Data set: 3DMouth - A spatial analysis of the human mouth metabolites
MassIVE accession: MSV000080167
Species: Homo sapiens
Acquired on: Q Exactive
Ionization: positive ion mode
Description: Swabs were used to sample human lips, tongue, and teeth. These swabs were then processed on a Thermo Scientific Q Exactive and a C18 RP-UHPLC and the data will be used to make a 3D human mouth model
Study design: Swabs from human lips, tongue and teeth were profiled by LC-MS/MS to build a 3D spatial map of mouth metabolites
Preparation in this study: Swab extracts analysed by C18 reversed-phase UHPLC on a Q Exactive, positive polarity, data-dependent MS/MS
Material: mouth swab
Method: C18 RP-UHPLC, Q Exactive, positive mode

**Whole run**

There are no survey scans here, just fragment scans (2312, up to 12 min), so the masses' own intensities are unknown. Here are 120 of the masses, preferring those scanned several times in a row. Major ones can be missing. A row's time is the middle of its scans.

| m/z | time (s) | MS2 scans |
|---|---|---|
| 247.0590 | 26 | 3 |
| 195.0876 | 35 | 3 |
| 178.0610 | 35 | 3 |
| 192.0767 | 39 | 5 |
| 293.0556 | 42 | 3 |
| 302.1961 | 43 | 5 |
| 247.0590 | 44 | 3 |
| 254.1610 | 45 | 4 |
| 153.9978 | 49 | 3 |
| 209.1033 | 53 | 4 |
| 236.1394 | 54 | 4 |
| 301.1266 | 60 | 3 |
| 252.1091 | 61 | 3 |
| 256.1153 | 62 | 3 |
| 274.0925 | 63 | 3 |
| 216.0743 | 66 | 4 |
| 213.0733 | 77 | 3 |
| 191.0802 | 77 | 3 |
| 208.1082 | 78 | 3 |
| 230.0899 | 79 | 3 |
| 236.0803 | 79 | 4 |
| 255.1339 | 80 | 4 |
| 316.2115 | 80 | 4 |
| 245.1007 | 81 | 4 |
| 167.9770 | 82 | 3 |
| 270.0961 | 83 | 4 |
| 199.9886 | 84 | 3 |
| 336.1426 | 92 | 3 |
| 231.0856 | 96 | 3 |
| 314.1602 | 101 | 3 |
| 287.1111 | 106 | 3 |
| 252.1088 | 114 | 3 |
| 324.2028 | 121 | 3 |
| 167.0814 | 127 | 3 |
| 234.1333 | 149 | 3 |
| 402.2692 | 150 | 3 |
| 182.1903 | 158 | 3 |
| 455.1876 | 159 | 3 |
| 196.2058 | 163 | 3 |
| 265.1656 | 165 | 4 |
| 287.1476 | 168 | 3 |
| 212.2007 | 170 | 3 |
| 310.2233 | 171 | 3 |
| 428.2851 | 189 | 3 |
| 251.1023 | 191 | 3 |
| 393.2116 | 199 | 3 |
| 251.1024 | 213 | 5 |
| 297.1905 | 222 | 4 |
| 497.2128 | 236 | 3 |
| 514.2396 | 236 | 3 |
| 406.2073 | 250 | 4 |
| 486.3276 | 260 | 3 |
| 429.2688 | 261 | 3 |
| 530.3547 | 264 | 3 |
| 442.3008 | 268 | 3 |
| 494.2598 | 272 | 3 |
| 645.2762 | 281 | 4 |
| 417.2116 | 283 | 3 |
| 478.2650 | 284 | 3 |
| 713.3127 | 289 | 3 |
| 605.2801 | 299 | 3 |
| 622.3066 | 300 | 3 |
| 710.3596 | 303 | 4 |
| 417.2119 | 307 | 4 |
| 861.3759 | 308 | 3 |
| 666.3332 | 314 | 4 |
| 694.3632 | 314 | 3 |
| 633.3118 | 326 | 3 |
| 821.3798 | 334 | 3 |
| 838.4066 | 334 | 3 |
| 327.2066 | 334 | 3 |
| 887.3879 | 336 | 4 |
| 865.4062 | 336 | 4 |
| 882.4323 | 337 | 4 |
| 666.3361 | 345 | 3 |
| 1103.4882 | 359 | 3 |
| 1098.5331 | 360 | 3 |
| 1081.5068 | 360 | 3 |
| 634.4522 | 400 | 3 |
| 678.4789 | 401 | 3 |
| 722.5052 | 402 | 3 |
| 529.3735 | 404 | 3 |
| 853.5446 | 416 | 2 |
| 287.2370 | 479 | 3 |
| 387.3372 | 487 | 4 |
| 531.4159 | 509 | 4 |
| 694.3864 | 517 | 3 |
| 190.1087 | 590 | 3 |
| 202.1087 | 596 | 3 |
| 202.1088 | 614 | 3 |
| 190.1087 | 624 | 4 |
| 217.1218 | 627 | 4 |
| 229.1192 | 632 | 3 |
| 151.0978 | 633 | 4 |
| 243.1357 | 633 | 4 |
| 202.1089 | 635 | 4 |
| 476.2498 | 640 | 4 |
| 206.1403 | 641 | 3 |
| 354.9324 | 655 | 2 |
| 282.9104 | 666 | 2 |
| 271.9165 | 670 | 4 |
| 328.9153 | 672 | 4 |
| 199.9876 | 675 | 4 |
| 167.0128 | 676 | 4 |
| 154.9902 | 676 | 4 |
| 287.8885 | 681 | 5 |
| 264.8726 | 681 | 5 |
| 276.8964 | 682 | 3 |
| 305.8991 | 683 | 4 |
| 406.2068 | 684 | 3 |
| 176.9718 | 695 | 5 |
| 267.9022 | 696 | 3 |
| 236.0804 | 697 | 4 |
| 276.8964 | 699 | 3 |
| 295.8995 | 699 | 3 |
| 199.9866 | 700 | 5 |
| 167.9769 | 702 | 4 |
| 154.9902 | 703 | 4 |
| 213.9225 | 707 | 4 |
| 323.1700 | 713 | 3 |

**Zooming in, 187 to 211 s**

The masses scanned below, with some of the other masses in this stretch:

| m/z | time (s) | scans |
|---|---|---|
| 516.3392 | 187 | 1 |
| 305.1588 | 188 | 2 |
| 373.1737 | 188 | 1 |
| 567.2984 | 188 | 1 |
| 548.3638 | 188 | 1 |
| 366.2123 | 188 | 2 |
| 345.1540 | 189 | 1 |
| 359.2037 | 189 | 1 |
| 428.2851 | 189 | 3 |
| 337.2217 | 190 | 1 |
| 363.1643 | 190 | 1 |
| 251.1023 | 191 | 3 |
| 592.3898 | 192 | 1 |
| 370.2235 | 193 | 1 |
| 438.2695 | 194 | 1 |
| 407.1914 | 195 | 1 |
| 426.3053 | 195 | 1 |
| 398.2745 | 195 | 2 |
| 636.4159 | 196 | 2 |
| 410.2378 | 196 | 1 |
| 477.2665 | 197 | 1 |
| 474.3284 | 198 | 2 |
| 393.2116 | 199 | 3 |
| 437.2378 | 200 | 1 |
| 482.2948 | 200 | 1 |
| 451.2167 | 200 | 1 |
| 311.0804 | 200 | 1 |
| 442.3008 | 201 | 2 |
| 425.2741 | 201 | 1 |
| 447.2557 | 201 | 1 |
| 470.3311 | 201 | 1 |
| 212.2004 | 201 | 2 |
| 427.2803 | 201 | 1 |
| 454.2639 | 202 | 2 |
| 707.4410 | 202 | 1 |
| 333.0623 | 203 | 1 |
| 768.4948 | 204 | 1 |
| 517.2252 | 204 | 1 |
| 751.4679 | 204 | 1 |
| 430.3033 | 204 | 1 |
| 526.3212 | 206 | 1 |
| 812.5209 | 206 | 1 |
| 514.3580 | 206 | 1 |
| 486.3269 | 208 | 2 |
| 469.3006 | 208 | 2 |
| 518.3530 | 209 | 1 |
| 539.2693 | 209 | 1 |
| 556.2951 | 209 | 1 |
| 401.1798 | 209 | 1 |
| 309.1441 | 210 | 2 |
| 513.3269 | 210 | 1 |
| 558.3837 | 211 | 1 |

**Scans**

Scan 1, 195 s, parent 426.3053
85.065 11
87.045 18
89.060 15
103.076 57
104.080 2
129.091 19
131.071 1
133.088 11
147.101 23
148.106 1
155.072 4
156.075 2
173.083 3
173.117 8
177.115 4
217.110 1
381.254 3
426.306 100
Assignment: Small ions: 89.060 C4H9O2+, 87.045 C4H7O2+.

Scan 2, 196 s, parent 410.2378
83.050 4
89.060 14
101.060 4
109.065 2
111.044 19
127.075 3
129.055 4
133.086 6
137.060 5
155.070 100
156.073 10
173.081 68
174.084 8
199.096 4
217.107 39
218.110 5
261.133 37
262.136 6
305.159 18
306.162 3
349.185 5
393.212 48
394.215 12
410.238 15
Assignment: Likely formula C18H32O9 ([M+NH4]+, ion C18H36NO9+).
Peaks: 83.050: C5H7O+; 89.060: C4H9O2+; 101.060: C5H9O2+; 111.044: C6H7O2+; 129.055: C6H9O3+; 137.060: C8H9O2+; 173.081: C8H13O4+; 199.096: C10H15O4+; 217.107: C10H17O5+; 261.133: C12H21O6+; 305.159: C14H25O7+; 349.185: C16H29O8+ (C2H7NO lost); 393.212: C18H33O9+ (NH3 lost); 410.238: C18H36NO9+ (precursor)
Structure candidates for C18H32O9 [M+NH4]+, most likely first: 0.12 O=C1CCCCC(=O)OCCOCCOCCOCCOCCOCCO1 (in silico); 0.88 other

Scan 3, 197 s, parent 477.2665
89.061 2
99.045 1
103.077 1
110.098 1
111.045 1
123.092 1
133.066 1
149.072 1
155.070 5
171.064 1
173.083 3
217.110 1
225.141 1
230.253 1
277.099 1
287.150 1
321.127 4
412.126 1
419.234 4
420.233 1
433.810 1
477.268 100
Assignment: Ion formula C21H42NaO10+; adduct and structure open. This ion alone may not settle the call.

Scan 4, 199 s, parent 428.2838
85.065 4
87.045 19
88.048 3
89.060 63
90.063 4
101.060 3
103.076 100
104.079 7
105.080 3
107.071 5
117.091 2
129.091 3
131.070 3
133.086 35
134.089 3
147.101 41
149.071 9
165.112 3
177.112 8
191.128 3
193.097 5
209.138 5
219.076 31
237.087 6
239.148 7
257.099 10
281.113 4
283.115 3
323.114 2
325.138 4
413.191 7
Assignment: Ion formula C19H42NO9+; adduct and structure open. This scan alone may not settle the call.
Peaks: 85.065: C5H9O+; 87.045: C4H7O2+; 89.060: C4H9O2+; 103.076: C5H11O2+; 107.071: C4H11O3+; 147.101: C7H15O3+; 177.112: C8H17O4+; 209.138: C9H21O5+; 239.148: C10H23O6+

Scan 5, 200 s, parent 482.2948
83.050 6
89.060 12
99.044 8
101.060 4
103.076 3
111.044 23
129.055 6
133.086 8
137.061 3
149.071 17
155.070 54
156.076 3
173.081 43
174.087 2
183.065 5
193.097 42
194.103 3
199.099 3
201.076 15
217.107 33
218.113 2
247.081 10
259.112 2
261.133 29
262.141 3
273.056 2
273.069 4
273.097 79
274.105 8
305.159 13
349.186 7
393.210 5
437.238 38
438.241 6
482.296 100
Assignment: Best ion formula, uncertain: C22H44NO10+.
Peaks: 83.050: C5H7O+; 89.060: C4H9O2+; 99.044: C5H7O2+; 101.060: C5H9O2+; 103.076: C5H11O2+; 111.044: C6H7O2+; 129.055: C6H9O3+; 173.081: C8H13O4+; 183.065: C9H11O4+; 201.076: C9H13O5+; 217.107: C10H17O5+; 247.081: C10H15O7+; 261.133: C12H21O6+; 305.159: C14H25O7+; 349.186: C16H29O8+; 393.210: C18H33O9+ (C4H11NO lost); 437.238: C20H37O10+ (C2H7N lost); 482.296: C22H44NO10+ (precursor)

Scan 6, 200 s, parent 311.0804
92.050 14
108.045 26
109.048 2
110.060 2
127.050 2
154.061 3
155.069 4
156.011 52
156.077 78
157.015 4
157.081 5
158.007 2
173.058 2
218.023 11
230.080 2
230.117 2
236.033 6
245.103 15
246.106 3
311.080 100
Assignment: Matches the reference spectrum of Sulfadimethoxine. Formula C12H14N4O4S, ion [M+H]+, structure COc1cc(NS(=O)(=O)c2ccc(N)cc2)nc(OC)n1. Could also be Sulfadoxine (COc1ncnc(NS(=O)(=O)c2ccc(N)cc2)c1OC). Compound class: Benzenoids / Benzene and substituted derivatives.
Peaks: 92.050: C6H6N+; 108.045: C6H6NO+; 110.060: C6H8NO+; 127.050: C5H7N2O2+; 154.061: C6H8N3O2+; 156.011: C6H6NO2S+; 156.077: C6H10N3O2+; 218.023: C6H8N3O4S+ (C6H7N lost); 245.103: C12H13N4O2+ (H2O2S lost); 311.080: C12H15N4O4S+ (precursor)

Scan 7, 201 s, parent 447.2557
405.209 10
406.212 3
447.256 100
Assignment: Likely formula C20H40O9 ([M+Na]+, ion C20H40NaO9+). Likely class: Organooxygen compounds. This ion alone may not settle the call.
Peaks: 405.209: C17H34NaO9+ (C3H6 lost); 447.256: C20H40NaO9+ (precursor)

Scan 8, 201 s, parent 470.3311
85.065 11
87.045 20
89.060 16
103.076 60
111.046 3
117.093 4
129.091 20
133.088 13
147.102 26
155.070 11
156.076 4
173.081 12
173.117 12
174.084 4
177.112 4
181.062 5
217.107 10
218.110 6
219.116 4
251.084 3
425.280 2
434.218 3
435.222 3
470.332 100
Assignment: Small ions: 89.060 C4H9O2+, 87.045 C4H7O2+.

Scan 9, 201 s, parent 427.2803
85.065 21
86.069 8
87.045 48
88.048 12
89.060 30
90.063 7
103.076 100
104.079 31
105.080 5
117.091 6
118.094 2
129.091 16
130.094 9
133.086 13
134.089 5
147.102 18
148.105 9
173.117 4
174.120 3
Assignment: Likely formula C20H40O9 ([M+H]+, ion C20H41O9+). Likely class: Organooxygen compounds. The selected precursor is its M+2 isotope peak.

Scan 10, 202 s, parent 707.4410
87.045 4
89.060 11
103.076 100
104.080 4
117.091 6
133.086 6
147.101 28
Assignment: Best ion formula, uncertain: C32H67O16+.
Peaks: 89.060: C4H9O2+; 103.076: C5H11O2+; 117.091: C6H13O2+; 147.101: C7H15O3+
Structure candidates for C32H66O16 [M+H]+, most likely first: 0.46 COCCOCCOCCOCCOCCOCCOCCOCCOCCOCCOCCOCCOCCOCCOCCOC; 0.54 other

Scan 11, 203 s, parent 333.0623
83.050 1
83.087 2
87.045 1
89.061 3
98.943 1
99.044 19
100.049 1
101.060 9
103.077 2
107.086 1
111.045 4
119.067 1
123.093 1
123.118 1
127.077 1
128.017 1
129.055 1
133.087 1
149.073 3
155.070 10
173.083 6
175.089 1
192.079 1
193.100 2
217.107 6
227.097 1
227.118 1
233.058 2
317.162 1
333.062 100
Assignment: Comes out with scan 6, and the two masses fit one molecule, C12H14N4O4S, as [M+H]+ there and [M+Na]+ here. [M+Na]+ of C12H14N4O4S, probably Sulfadimethoxine, COc1cc(NS(=O)(=O)c2ccc(N)cc2)nc(OC)n1. Likely class: Benzene and substituted derivatives. This ion alone may not settle the call.
Peaks: 83.087: C6H11+; 89.061: C4H9O2+; 99.044: C5H7O2+; 101.060: C5H9O2+; 103.077: C5H11O2+; 111.045: C6H7O2+; 127.077: C7H11O2+; 129.055: C6H9O3+; 149.073: C8H9N2O+; 333.062: C12H14N4NaO4S+ (precursor)

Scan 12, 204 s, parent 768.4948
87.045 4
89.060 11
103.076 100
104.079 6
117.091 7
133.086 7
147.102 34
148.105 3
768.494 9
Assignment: Tentatively COCCOCCOCCOCCOCCOCCOCCOCCOCCOCCOCCOCCOCCOCCOCCOCCOC (C34H70O17, [M+NH4]+). Likely class: Organooxygen compounds.
Peaks: 89.060: C4H9O2+; 103.076: C5H11O2+; 117.091: C6H13O2+; 147.102: C7H15O3+; 768.494: C34H74NO17+ (precursor)
Structure candidates for C34H70O17 [M+NH4]+, most likely first: 0.64 COCCOCCOCCOCCOCCOCCOCCOCCOCCOCCOCCOCCOCCOCCOCCOCCOC; 0.36 other

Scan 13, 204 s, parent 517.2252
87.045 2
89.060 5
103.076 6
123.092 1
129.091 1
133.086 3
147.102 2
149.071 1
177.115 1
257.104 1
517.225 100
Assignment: Ranked ion formulas (unconfirmed): C19H37N2O14+ 0.13. Small ions: 89.060 C4H9O2+, 87.045 C4H7O2+.

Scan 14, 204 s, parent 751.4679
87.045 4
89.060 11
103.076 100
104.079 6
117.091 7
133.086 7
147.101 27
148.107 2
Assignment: Comes out with scan 12, and the two masses fit one molecule, C34H70O17, as [M+NH4]+ there and [M+H]+ here. That would make the ion C34H71O17+.
Peaks: 87.045: C4H7O2+; 89.060: C4H9O2+; 103.076: C5H11O2+; 117.091: C6H13O2+; 147.101: C7H15O3+
Structure candidates for C34H70O17 [M+H]+, most likely first: 0.46 COCCOCCOCCOCCOCCOCCOCCOCCOCCOCCOCCOCCOCCOCCOCCOCCOC; 0.54 other

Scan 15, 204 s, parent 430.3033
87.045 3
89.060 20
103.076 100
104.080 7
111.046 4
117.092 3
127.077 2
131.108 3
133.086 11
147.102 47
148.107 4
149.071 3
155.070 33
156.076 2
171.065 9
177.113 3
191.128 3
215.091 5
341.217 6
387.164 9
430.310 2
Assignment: Best ion formula, uncertain: C19H44NO9+.
Peaks: 89.060: C4H9O2+; 103.076: C5H11O2+; 111.046: C6H7O2+; 147.102: C7H15O3+; 171.065: C8H11O4+; 215.091: C10H15O5+; 341.217: C15H33O8+ (C4H11NO lost)

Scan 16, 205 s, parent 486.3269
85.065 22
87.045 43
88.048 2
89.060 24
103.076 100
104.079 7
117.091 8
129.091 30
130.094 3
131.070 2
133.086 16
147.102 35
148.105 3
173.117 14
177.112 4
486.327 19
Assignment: Tentatively C=CCOCCOCCOCCOCCOCCOCCOCCOCCOCCOC (C22H44O10, [M+NH4]+). Likely class: Organooxygen compounds.
Peaks: 85.065: C5H9O+; 87.045: C4H7O2+; 89.060: C4H9O2+; 103.076: C5H11O2+; 117.091: C6H13O2+; 129.091: C7H13O2+; 147.102: C7H15O3+; 173.117: C9H17O3+; 177.112: C8H17O4+; 486.327: C22H48NO10+ (precursor)
Structure candidates for C22H44O10 [M+NH4]+, most likely first: 0.61 C=CCOCCOCCOCCOCCOCCOCCOCCOCCOCCOC; 0.39 other

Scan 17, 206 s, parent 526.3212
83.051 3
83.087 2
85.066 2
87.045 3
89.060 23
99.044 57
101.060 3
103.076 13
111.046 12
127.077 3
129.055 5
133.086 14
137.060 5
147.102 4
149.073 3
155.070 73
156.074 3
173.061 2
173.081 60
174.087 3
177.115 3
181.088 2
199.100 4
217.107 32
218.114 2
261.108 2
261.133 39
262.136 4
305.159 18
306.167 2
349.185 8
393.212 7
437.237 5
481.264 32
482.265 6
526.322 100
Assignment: Best ion formula, uncertain: C24H48NO11+.
Peaks: 83.051: C5H7O+; 89.060: C4H9O2+; 99.044: C5H7O2+; 101.060: C5H9O2+; 103.076: C5H11O2+; 111.046: C6H7O2+; 127.077: C7H11O2+; 129.055: C6H9O3+; 137.060: C8H9O2+; 147.102: C7H15O3+; 173.081: C8H13O4+; 217.107: C10H17O5+; 261.133: C12H21O6+; 305.159: C14H25O7+; 349.185: C16H29O8+; 393.212: C18H33O9+; 437.237: C20H37O10+ (C4H11NO lost); 481.264: C22H41O11+ (C2H7N lost); 526.322: C24H48NO11+ (precursor)

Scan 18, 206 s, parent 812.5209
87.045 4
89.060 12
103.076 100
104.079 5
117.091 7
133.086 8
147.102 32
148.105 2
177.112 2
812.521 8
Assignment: Tentatively COCCOCCOCCOCCOCCOCCOCCOCCOCCOCCOCCOCCOCCOCCOCCOCCOCCOC (C36H74O18, [M+NH4]+). Likely class: Organooxygen compounds.
Peaks: 87.045: C4H7O2+; 89.060: C4H9O2+; 103.076: C5H11O2+; 117.091: C6H13O2+; 147.102: C7H15O3+; 812.521: C36H78NO18+ (precursor)
Structure candidates for C36H74O18 [M+NH4]+, most likely first: 0.58 COCCOCCOCCOCCOCCOCCOCCOCCOCCOCCOCCOCCOCCOCCOCCOCCOCCOC; 0.05 COCCOCCOCCOCCOCCOCC(COCCOCCOCCOCCOCCOC)OCCOCCOCCOCCOCCOC; 0.37 other

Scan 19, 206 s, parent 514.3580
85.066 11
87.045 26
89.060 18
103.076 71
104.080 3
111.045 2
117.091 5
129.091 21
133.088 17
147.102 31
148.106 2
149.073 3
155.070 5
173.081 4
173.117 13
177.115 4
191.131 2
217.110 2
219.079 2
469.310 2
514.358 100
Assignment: Small ions: 89.060 C4H9O2+, 87.045 C4H7O2+.

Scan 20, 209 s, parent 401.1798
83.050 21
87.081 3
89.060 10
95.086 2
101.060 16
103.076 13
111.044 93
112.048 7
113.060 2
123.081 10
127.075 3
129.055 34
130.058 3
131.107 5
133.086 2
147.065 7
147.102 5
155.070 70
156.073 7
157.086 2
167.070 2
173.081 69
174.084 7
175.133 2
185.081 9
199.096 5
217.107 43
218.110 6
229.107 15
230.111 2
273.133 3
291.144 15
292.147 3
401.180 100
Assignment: Likely magnesium adduct ion: MgC13H33N2O8S+.

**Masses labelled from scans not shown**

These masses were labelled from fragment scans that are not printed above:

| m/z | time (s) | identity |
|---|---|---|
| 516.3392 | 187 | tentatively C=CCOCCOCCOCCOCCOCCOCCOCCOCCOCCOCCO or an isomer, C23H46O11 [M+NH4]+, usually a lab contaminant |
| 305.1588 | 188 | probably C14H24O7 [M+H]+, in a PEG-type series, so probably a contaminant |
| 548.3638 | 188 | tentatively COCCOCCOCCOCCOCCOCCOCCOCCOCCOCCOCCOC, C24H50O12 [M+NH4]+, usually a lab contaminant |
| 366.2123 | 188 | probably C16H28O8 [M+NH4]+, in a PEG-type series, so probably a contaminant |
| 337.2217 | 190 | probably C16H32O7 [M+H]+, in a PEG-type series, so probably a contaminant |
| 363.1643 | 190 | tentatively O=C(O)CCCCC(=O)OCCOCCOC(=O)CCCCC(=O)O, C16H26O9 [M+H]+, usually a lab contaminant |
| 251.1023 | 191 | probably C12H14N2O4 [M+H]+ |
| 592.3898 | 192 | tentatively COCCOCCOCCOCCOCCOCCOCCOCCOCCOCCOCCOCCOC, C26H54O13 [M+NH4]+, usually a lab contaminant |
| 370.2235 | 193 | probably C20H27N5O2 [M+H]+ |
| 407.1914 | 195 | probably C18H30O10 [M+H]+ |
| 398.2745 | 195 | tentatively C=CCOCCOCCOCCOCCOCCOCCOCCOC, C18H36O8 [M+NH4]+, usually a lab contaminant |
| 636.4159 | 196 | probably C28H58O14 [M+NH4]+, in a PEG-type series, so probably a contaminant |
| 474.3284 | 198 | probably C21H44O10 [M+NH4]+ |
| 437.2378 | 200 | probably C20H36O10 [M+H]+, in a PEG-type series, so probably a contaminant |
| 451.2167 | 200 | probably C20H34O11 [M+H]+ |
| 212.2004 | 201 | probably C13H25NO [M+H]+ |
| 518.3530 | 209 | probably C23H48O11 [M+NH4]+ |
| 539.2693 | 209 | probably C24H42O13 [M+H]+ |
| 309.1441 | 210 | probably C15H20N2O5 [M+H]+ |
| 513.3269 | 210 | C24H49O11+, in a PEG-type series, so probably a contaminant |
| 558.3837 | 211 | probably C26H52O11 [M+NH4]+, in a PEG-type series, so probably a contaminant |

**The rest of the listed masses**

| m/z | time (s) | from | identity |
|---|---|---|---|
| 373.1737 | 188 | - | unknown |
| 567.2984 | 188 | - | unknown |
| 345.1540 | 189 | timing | probably [M+H-H2O]+ of the molecule that gives 363.1643 (tentatively O=C(O)CCCCC(=O)OCCOCCOC(=O)CCCCC(=O)O), usually a lab contaminant |
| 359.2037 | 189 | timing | probably [M+Na]+ of the molecule that gives 337.2217 (C16H32O7), in a PEG-type series, so probably a contaminant |
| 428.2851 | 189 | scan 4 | probably C19H42NO9+ |
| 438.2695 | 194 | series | probably a PEG-type polymer or detergent, one of a series with steps of C2H4O |
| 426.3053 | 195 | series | probably a PEG-type polymer or detergent, one of a series with steps of C2H4O |
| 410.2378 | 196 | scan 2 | probably C18H32O9 [M+NH4]+, in a PEG-type series, so probably a contaminant |
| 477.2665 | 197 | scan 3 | probably C21H42NaO10+ |
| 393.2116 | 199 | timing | probably [M+H]+ of the molecule that gives 410.2378 (C18H32O9), in a PEG-type series, so probably a contaminant |
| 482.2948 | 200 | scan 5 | tentatively C22H44NO10+, in a PEG-type series, so probably a contaminant |
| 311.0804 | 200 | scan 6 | putatively Sulfadimethoxine or an isomer, C12H14N4O4S [M+H]+, often an added standard |
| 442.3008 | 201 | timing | probably [M+NH4]+ of the molecule that gives 447.2557 (C20H40O9) |
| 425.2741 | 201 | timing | probably [M+H]+ of the molecule that gives 447.2557 (C20H40O9) |
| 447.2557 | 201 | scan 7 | probably C20H40O9 [M+Na]+ |
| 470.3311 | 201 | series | probably a PEG-type polymer or detergent, one of a series with steps of C2H4O |
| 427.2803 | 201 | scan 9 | perhaps an isotope peak of C20H41O9+ |
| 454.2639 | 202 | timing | probably [M+NH4]+ of the molecule that gives 437.2378 (C20H36O10), in a PEG-type series, so probably a contaminant |
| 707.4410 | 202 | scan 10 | tentatively C32H67O16+ |
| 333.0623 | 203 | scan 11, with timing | probably [M+Na]+ of the molecule that gives 311.0804 (putatively Sulfadimethoxine or an isomer), often an added standard |
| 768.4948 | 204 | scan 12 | tentatively COCCOCCOCCOCCOCCOCCOCCOCCOCCOCCOCCOCCOCCOCCOCCOCCOC, C34H70O17 [M+NH4]+, usually a lab contaminant |
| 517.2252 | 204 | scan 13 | unknown |
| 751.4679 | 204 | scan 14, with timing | probably [M+H]+ of the molecule that gives 768.4948 (C34H70O17), usually a lab contaminant |
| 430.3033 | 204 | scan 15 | tentatively C19H44NO9+ |
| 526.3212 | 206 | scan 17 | tentatively C24H48NO11+, in a PEG-type series, so probably a contaminant |
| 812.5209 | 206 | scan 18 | tentatively COCCOCCOCCOCCOCCOCCOCCOCCOCCOCCOCCOCCOCCOCCOCCOCCOCCOC, C36H74O18 [M+NH4]+, usually a lab contaminant |
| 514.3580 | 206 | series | probably a PEG-type polymer or detergent, one of a series with steps of C2H4O |
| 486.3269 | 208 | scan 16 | tentatively C=CCOCCOCCOCCOCCOCCOCCOCCOCCOCCOC, C22H44O10 [M+NH4]+, usually a lab contaminant |
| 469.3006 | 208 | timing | probably [M+H]+ of the molecule that gives 486.3269 (tentatively C=CCOCCOCCOCCOCCOCCOCCOCCOCCOCCOC), usually a lab contaminant |
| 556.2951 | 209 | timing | probably [M+NH4]+ of the molecule that gives 539.2693 (C24H42O13) |
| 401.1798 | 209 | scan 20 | probably a magnesium adduct ion |

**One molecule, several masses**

- At 190 s, 2 masses probably come from one molecule, C16H32O7, in a PEG-type series, so probably a contaminant: 337.2217 [M+H]+ and 359.2037 [M+Na]+.
- At 190 s, 2 masses probably come from one molecule, tentatively O=C(O)CCCCC(=O)OCCOCCOC(=O)CCCCC(=O)O (C16H26O9), usually a lab contaminant: 363.1643 [M+H]+ and 345.1540 [M+H-H2O]+.
- At 196 s, 2 masses probably come from one molecule, C18H32O9, in a PEG-type series, so probably a contaminant: 410.2378 [M+NH4]+ and 393.2116 [M+H]+.
- At 200 s, 2 masses probably come from one molecule, C20H36O10, in a PEG-type series, so probably a contaminant: 437.2378 [M+H]+ and 454.2639 [M+NH4]+.
- At 200 s, 2 masses probably come from one molecule, putatively Sulfadimethoxine or an isomer (C12H14N4O4S), often an added standard: 311.0804 [M+H]+ and 333.0623 [M+Na]+.
- At 201 s, 3 masses probably come from one molecule, C20H40O9: 447.2557 [M+Na]+, 425.2741 [M+H]+ and 442.3008 [M+NH4]+.
- At 204 s, 2 masses probably come from one molecule, tentatively COCCOCCOCCOCCOCCOCCOCCOCCOCCOCCOCCOCCOCCOCCOCCOCCOC (C34H70O17), usually a lab contaminant: 768.4948 [M+NH4]+ and 751.4679 [M+H]+.
- At 208 s, 2 masses probably come from one molecule, tentatively C=CCOCCOCCOCCOCCOCCOCCOCCOCCOCCOC (C22H44O10), usually a lab contaminant: 486.3269 [M+NH4]+ and 469.3006 [M+H]+.
- At 209 s, 2 masses probably come from one molecule, C24H42O13: 539.2693 [M+H]+ and 556.2951 [M+NH4]+.